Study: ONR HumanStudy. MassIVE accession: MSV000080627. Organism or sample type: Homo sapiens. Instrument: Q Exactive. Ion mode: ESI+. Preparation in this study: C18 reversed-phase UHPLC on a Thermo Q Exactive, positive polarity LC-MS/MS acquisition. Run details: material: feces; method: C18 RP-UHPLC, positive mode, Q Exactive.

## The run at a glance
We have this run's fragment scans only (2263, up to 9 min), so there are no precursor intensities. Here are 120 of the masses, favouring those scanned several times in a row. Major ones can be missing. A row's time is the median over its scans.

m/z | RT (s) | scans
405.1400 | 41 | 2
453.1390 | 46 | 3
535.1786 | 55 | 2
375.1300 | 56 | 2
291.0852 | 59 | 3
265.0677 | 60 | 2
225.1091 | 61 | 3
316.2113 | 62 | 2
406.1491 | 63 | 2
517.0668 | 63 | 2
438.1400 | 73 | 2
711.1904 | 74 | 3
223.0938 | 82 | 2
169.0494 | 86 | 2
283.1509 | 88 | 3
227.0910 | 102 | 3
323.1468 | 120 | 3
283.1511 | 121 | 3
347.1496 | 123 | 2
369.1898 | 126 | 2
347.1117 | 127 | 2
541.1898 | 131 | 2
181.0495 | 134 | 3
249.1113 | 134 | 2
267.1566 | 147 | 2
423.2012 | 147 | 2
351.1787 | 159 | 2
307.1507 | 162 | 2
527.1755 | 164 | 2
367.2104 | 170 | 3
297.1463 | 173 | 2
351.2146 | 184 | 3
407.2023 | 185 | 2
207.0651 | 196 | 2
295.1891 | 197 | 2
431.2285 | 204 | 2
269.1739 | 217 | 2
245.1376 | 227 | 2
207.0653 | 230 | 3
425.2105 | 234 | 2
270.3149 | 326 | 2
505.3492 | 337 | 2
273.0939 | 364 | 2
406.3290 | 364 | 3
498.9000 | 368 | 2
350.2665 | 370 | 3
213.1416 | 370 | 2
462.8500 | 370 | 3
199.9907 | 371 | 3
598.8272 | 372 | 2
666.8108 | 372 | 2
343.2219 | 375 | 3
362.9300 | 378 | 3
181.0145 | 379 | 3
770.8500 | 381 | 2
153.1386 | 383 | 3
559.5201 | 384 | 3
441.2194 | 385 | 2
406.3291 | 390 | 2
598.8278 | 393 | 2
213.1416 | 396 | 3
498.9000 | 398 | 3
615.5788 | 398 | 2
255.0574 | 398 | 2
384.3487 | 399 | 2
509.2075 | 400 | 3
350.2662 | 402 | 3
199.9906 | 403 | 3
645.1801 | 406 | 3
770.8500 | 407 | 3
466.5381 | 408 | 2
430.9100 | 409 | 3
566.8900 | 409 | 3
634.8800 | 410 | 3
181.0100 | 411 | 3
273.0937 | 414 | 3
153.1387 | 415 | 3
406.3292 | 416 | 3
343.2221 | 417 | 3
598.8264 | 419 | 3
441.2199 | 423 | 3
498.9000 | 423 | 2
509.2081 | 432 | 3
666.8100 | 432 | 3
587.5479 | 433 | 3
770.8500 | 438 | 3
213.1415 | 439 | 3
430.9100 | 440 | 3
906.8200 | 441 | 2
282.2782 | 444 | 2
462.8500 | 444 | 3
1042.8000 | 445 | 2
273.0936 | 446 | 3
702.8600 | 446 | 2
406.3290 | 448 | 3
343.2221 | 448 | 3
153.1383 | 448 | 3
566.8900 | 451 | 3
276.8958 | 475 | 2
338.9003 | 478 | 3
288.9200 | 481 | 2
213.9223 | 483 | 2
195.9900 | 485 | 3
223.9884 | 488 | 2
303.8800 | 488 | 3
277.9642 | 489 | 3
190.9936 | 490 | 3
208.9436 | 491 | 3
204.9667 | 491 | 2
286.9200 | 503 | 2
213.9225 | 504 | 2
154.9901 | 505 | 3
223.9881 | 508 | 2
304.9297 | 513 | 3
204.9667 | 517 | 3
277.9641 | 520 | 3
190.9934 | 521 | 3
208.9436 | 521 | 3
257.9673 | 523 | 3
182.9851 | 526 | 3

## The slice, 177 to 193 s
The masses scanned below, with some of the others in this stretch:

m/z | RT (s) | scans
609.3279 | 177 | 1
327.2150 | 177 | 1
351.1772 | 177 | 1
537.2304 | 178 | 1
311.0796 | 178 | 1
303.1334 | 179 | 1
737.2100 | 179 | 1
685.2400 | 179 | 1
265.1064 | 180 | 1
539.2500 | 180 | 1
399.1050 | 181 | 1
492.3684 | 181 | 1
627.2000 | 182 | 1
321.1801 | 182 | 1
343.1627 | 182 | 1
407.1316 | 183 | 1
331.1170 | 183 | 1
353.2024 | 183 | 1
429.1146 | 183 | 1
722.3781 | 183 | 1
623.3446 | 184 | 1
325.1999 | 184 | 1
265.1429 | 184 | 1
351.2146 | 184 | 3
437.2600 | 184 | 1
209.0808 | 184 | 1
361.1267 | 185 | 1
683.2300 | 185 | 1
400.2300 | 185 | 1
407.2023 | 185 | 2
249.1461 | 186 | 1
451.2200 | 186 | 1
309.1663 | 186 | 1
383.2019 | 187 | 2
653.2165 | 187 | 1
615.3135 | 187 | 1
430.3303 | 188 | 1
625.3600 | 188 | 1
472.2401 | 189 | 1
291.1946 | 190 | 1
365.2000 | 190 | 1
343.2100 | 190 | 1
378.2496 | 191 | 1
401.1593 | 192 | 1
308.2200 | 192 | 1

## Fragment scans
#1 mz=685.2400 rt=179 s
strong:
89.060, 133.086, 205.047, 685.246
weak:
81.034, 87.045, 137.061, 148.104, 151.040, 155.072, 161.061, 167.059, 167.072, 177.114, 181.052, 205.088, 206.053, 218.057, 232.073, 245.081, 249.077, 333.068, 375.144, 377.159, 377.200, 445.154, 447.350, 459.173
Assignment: Fragments with one fitting formula: 89.060 C4H9O2+, 87.045 C4H7O2+.

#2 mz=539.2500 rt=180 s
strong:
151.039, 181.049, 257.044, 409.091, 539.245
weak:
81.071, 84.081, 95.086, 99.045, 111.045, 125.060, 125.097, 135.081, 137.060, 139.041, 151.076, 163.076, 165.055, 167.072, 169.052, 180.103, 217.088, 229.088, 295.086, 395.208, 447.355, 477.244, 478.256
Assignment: Fragments with one fitting formula: 151.076 C9H11O2+, 125.060 C7H9O2+.

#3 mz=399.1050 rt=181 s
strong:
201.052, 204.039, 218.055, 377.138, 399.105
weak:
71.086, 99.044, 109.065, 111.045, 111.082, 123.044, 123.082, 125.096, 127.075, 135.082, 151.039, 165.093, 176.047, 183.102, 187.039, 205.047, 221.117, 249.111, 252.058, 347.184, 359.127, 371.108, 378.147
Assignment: Likely formula C19H20O8 ([M+Na]+, ion C19H20NaO8+).
Peak assignments: 71.086 C5H11+ | 99.044 C5H7O2+ | 109.065 C7H9O+ | 123.044 C7H7O2+ | 125.096 C8H13O+ | 127.075 C7H11O2+ | 151.039 C8H7O3+ | 176.047 C10H8O3+• | 183.102 C10H15O3+ | 187.039 C11H7O3+ | 201.052 C10H10NaO3+ | 204.039 C9H9NaO4+• | 205.047 C9H10NaO4+ | 218.055 C10H11NaO4+• | 221.117 C13H17O3+ | 249.111 C14H17O4+ | 371.108 C18H20NaO7+ | 399.105 C19H20NaO8+ (precursor)

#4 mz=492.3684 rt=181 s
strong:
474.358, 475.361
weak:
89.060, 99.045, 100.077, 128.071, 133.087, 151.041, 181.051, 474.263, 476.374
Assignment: Likely formula C29H49NO5 ([M+H]+, ion C29H50NO5+). Likely class: Steroids and steroid derivatives.
Peak assignments: 100.077 C5H10NO+ | 128.071 C6H10NO2+ | 474.358 C29H48NO4+

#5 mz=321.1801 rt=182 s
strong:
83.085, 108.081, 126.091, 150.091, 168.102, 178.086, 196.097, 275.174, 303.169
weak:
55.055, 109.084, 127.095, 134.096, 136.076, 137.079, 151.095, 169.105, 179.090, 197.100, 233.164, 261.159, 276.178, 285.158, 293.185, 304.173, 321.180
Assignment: Likely formula C17H24N2O4 ([M+H]+, ion C17H25N2O4+).
Peak assignments: 55.055 C4H7+ | 83.085 C6H11+ | 108.081 C7H10N+ | 126.091 C7H12NO+ | 136.076 C8H10NO+ | 150.091 C9H12NO+ | 168.102 C9H14NO2+ | 178.086 C10H12NO2+ | 196.097 C10H14NO3+ | 233.164 C14H21N2O+ | 261.159 C15H21N2O2+ | 275.174 C16H23N2O2+ | 293.185 C16H25N2O3+ | 303.169 C17H23N2O3+ | 321.180 C17H25N2O4+ (precursor)

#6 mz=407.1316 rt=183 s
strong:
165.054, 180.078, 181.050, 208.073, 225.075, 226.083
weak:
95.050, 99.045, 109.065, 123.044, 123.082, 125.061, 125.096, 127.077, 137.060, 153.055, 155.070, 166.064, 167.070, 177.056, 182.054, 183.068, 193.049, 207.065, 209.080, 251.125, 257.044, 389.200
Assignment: Likely formula C20H22O9 ([M+H]+, ion C20H23O9+).
Candidates for C20H22O9 [M+H]+, with the chance of each: 0.13 COc1cc(C(=O)C(CO)Oc2c(OC)cc(C=O)cc2OC)cc(OC)c1O (in silico) | 0.87 other
Peak assignments: 95.050 C6H7O+ | 99.045 C5H7O2+ | 109.065 C7H9O+ | 123.044 C7H7O2+ | 125.096 C8H13O+ | 137.060 C8H9O2+ | 153.055 C8H9O3+ | 155.070 C8H11O3+ | 165.054 C9H9O3+ | 167.070 C9H11O3+ | 180.078 C10H12O3+• | 181.050 C9H9O4+ | 193.049 C10H9O4+ | 207.065 C11H11O4+ | 208.073 C11H12O4+• | 209.080 C11H13O4+ | 225.075 C11H13O5+ | 226.083 C11H14O5+• | 257.044 C14H9O5+

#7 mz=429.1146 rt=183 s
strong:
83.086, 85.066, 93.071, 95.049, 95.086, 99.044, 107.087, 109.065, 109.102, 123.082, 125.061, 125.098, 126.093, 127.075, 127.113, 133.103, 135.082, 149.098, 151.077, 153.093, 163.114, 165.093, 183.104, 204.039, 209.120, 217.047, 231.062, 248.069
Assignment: Elutes with scan 6, and together they fit one molecule, C20H22O9, as [M+H]+ there and [M+Na]+ here. The ion is then C20H22NaO9+.

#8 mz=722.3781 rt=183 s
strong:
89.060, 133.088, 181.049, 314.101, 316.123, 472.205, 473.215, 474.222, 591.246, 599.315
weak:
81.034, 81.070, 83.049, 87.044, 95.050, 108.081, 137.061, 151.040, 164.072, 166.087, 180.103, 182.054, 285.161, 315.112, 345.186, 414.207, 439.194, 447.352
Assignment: Fragments with one fitting formula: 137.061 C8H9O2+, 108.081 C7H10N+, 95.050 C6H7O+, 89.060 C4H9O2+, 87.044 C4H7O2+, 83.049 C5H7O+, 81.070 C6H9+, 81.034 C5H5O+.

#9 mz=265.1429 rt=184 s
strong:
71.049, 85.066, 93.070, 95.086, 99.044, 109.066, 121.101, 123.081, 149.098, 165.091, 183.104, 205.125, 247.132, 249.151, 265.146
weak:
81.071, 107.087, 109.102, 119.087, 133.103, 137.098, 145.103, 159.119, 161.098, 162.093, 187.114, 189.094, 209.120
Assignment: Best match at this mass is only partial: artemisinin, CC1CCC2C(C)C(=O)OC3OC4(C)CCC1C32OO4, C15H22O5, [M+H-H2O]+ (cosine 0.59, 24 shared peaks). Candidate ion formulas, none certain: C15H21O4+ 0.84. Under C15H21O4+: assigned product ions: 247.132 C15H19O3+, 165.091 C10H13O2+, 123.081 C8H11O+, 121.101 C9H13+, 99.044 C5H7O2+, 95.086 C7H11+, 93.070 C7H9+, 85.066 C5H9O+, 81.071 C6H9+, 71.049 C4H7O+. Losses from the precursor: H2O to 247.132.

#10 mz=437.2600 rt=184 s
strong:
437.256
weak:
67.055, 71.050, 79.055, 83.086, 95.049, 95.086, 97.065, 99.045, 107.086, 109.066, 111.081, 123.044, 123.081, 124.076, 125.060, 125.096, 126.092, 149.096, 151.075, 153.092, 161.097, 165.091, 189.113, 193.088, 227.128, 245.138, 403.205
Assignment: Candidate ion formulas, none certain: C18H37N4O8+ 0.10. Fragments with one fitting formula: 126.092 C7H12NO+, 125.096 C8H13O+, 125.060 C7H9O2+, 124.076 C7H10NO+, 123.081 C8H11O+, 111.081 C7H11O+, 109.066 C7H9O+, 107.086 C8H11+, 99.045 C5H7O2+, 97.065 C6H9O+, 95.086 C7H11+, 83.086 C6H11+, 79.055 C6H7+, 71.050 C4H7O+, 67.055 C5H7+.

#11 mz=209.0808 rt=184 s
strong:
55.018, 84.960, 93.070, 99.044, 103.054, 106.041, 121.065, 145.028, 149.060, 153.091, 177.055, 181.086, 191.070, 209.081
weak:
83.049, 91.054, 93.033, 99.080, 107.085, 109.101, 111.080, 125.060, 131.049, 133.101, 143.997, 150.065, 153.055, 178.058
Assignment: Composition C11H13O4+; not identified further.
Peak assignments: 55.018 C3H3O+ | 83.049 C5H7O+ | 91.054 C7H7+ | 93.033 C6H5O+ | 93.070 C7H9+ | 99.044 C5H7O2+ | 103.054 C8H7+ | 106.041 C7H6O+• | 107.085 C8H11+ | 109.101 C8H13+ | 111.080 C7H11O+ | 121.065 C8H9O+ | 125.060 C7H9O2+ | 131.049 C9H7O+ | 145.028 C9H5O2+ | 149.060 C9H9O2+ | 153.055 C8H9O3+ | 153.091 C9H13O2+ | 177.055 C10H9O3+ | 181.086 C10H13O3+ | 191.070 C11H11O3+ | 209.081 C11H13O4+ (precursor)

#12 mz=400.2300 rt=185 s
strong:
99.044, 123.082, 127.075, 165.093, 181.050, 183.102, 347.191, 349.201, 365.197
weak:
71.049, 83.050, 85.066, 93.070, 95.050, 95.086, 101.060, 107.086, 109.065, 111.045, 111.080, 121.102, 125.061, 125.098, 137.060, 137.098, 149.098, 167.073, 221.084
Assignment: Composition C20H34NO7+; not identified further.
Peak assignments: 71.049 C4H7O+ | 83.050 C5H7O+ | 85.066 C5H9O+ | 93.070 C7H9+ | 95.050 C6H7O+ | 95.086 C7H11+ | 99.044 C5H7O2+ | 101.060 C5H9O2+ | 107.086 C8H11+ | 109.065 C7H9O+ | 111.080 C7H11O+ | 127.075 C7H11O2+ | 137.060 C8H9O2+ | 167.073 C12H9N+• | 181.050 C9H9O4+ | 183.102 C10H15O3+ | 365.197 C20H29O6+

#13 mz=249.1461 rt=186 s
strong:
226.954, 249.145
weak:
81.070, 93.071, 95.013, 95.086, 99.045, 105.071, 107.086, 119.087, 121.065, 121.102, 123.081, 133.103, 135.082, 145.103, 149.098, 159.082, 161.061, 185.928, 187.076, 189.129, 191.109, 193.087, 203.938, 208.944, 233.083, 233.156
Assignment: Fragments with one fitting formula: 123.081 C8H11O+, 107.086 C8H11+, 99.045 C5H7O2+, 95.086 C7H11+, 93.071 C7H9+.

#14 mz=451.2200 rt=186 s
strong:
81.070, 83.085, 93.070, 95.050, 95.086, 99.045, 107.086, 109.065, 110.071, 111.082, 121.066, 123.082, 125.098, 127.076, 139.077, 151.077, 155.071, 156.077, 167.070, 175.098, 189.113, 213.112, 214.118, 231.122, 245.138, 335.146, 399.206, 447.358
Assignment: Fragments with one fitting formula: 155.071 C8H11O3+, 127.076 C7H11O2+, 121.066 C8H9O+, 109.065 C7H9O+, 107.086 C8H11+, 99.045 C5H7O2+, 95.086 C7H11+, 95.050 C6H7O+, 93.070 C7H9+, 83.085 C6H11+, 81.070 C6H9+.

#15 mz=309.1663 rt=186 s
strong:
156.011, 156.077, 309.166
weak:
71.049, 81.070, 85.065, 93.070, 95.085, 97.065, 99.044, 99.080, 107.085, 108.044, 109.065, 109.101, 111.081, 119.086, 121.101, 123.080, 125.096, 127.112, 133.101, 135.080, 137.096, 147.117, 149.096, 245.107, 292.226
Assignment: Ion formula probably C15H26NaO5+. The call may need more than this one scan.
Peak assignments: 71.049 C4H7O+ | 81.070 C6H9+ | 85.065 C5H9O+ | 93.070 C7H9+ | 95.085 C7H11+ | 97.065 C6H9O+ | 99.044 C5H7O2+ | 99.080 C6H11O+ | 107.085 C8H11+ | 109.065 C7H9O+ | 109.101 C8H13+ | 111.081 C7H11O+ | 119.086 C9H11+ | 121.101 C9H13+ | 123.080 C8H11O+ | 125.096 C8H13O+ | 127.112 C8H15O+ | 133.101 C10H13+ | 135.080 C9H11O+ | 137.096 C9H13O+ | 147.117 C11H15+ | 149.096 C10H13O+ | 309.166 C15H26NaO5+ (precursor)

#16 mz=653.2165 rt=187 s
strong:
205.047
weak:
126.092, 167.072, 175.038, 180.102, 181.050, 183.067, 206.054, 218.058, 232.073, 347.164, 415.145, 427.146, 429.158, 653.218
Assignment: Likely formula C32H38O13 ([M+Na]+, ion C32H38NaO13+). Likely class: Furanoid lignans.
Peak assignments: 181.050 C9H9O4+ | 205.047 C9H10NaO4+ | 415.145 C15H27O13+ | 653.218 C32H38NaO13+ (precursor)

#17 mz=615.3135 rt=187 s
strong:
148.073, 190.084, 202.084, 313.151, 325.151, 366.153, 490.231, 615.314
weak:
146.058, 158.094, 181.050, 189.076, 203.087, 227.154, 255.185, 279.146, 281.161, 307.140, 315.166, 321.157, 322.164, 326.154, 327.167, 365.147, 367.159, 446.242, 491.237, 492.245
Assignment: Tentatively Urobilinogen, CCC1=C(C)C(Cc2[nH]c(Cc3[nH]c(CC4NC(=O)C(C)=C4CC)c(C)c3CCC(=O)O)c(CCC(=O)O)c2C)NC1=O (C33H44N4O6, [M+Na]+). Likely class: Tetrapyrroles and derivatives.
Candidates for C33H44N4O6 [M+Na]+, with the chance of each: 0.64 Urobilinogen, CCC1=C(C)C(Cc2[nH]c(Cc3[nH]c(CC4NC(=O)C(C)=C4CC)c(C)c3CCC(=O)O)c(CCC(=O)O)c2C)NC1=O | 0.04 CCC1=C(C)C(Cc2[nH]c(Cc3[nH]c(CC4NC(=O)C(CC)=C4C)c(C)c3CCC(=O)O)c(CCC(=O)O)c2C)NC1=O | 0.32 other
Peak assignments: 146.058 C7H9NNaO+ | 148.073 C7H11NNaO+ | 158.094 C9H13NNa+ | 190.084 C9H13NNaO2+ | 202.084 C10H13NNaO2+ | 227.154 C15H19N2+ | 255.185 C17H23N2+ | 491.237 C26H34N3NaO5+• | 492.245 C26H35N3NaO5+ | 615.314 C33H44N4NaO6+ (precursor)

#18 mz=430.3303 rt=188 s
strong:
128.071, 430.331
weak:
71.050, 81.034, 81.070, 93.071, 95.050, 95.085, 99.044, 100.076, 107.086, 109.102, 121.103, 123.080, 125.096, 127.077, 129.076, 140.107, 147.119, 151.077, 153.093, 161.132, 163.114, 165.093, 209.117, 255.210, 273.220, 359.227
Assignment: Likely formula C27H43NO3 ([M+H]+, ion C27H44NO3+).
Peak assignments: 71.050 C4H7O+ | 81.034 C5H5O+ | 81.070 C6H9+ | 93.071 C7H9+ | 95.050 C6H7O+ | 95.085 C7H11+ | 99.044 C5H7O2+ | 100.076 C5H10NO+ | 107.086 C8H11+ | 123.080 C8H11O+ | 125.096 C8H13O+ | 128.071 C6H10NO2+ | 140.107 C8H14NO+ | 161.132 C12H17+ | 209.117 C12H17O3+ | 255.210 C19H27+ | 273.220 C19H29O+ | 430.331 C27H44NO3+ (precursor)

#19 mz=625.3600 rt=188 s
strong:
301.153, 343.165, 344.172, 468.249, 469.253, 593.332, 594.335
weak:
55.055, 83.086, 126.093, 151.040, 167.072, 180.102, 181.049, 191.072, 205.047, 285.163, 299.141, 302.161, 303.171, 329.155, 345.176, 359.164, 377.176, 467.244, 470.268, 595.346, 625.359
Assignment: Likely formula C34H48N4O7 ([M+H]+, ion C34H49N4O7+). Likely class: Tetrapyrroles and derivatives. A better scan would help confirm this.
Peak assignments: 83.086 C6H11+ | 180.102 C10H14NO2+ | 181.049 C9H9O4+ | 205.047 C9H7N3O3+• | 285.163 C22H21+ | 301.153 C17H21N2O3+ | 302.161 C14H24NO6+ | 329.155 C23H21O2+ | 343.165 C19H23N2O4+ | 377.176 C24H25O4+ | 467.244 C28H35O6+ | 468.249 C26H34N3O5+ | 593.332 C33H45N4O6+ | 595.346 C33H47N4O6+ | 625.359 C34H49N4O7+ (precursor)

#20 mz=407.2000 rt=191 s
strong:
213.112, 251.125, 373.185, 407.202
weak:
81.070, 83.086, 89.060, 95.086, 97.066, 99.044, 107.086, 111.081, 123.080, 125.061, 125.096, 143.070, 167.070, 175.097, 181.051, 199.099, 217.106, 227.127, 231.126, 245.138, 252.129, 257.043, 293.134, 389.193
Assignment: Fragments with one fitting formula: 107.086 C8H11+, 97.066 C6H9O+, 95.086 C7H11+, 89.060 C4H9O2+, 83.086 C6H11+, 81.070 C6H9+.

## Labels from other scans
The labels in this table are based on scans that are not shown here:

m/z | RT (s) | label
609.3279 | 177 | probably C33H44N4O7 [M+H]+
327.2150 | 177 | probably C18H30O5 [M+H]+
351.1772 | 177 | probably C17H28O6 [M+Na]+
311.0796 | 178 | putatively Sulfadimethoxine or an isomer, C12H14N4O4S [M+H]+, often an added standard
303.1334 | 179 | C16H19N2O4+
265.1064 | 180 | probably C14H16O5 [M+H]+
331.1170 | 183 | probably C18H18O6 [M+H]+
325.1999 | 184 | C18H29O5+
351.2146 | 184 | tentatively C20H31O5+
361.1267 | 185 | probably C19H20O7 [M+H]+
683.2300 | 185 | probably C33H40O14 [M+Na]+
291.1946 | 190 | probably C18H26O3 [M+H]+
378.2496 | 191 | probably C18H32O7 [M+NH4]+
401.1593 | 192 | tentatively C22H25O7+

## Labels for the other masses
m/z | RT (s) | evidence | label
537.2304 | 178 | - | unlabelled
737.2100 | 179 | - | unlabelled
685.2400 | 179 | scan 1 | unlabelled
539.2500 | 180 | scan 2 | unlabelled
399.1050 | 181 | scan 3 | probably C19H20O8 [M+Na]+
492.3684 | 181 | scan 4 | probably C29H49NO5 [M+H]+
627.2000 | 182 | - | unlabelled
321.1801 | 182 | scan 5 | probably C17H24N2O4 [M+H]+
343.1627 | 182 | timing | probably [M+Na]+ of the molecule that gives 321.1801 (C17H24N2O4)
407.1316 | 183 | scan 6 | probably C20H22O9 [M+H]+
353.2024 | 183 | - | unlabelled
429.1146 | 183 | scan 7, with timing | probably [M+Na]+ of the molecule that gives 407.1316 (C20H22O9)
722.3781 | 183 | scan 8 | unlabelled
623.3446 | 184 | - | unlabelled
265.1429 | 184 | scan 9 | unlabelled
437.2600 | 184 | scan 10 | unlabelled
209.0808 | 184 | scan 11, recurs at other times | C11H13O4+ (perhaps background, or a peak's tail)
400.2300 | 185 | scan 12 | C20H34NO7+
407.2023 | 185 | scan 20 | unlabelled
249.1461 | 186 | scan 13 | unlabelled
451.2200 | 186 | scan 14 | unlabelled
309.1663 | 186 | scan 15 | tentatively C15H26NaO5+
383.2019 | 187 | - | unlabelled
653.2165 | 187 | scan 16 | probably C32H38O13 [M+Na]+
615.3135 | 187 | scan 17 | tentatively Urobilinogen, C33H44N4O6 [M+Na]+
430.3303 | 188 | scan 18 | probably C27H43NO3 [M+H]+
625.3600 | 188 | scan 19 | probably C34H48N4O7 [M+H]+
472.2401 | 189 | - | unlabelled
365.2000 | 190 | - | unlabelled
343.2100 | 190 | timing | probably [M+H-H2O]+ of the molecule that gives 378.2496 (C18H32O7)
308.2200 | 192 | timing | probably [M+NH4]+ of the molecule that gives 291.1946 (C18H26O3)

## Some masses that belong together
- At 182 s, 2 masses probably come from one molecule, C17H24N2O4: 321.1801 [M+H]+ and 343.1627 [M+Na]+.
- At 183 s, 2 masses probably come from one molecule, C20H22O9: 407.1316 [M+H]+ and 429.1146 [M+Na]+.
- At 190 s, 2 masses probably come from one molecule, C18H26O3: 291.1946 [M+H]+ and 308.2200 [M+NH4]+.
- At 191 s, 2 masses probably come from one molecule, C18H32O7: 378.2496 [M+NH4]+ and 343.2100 [M+H-H2O]+.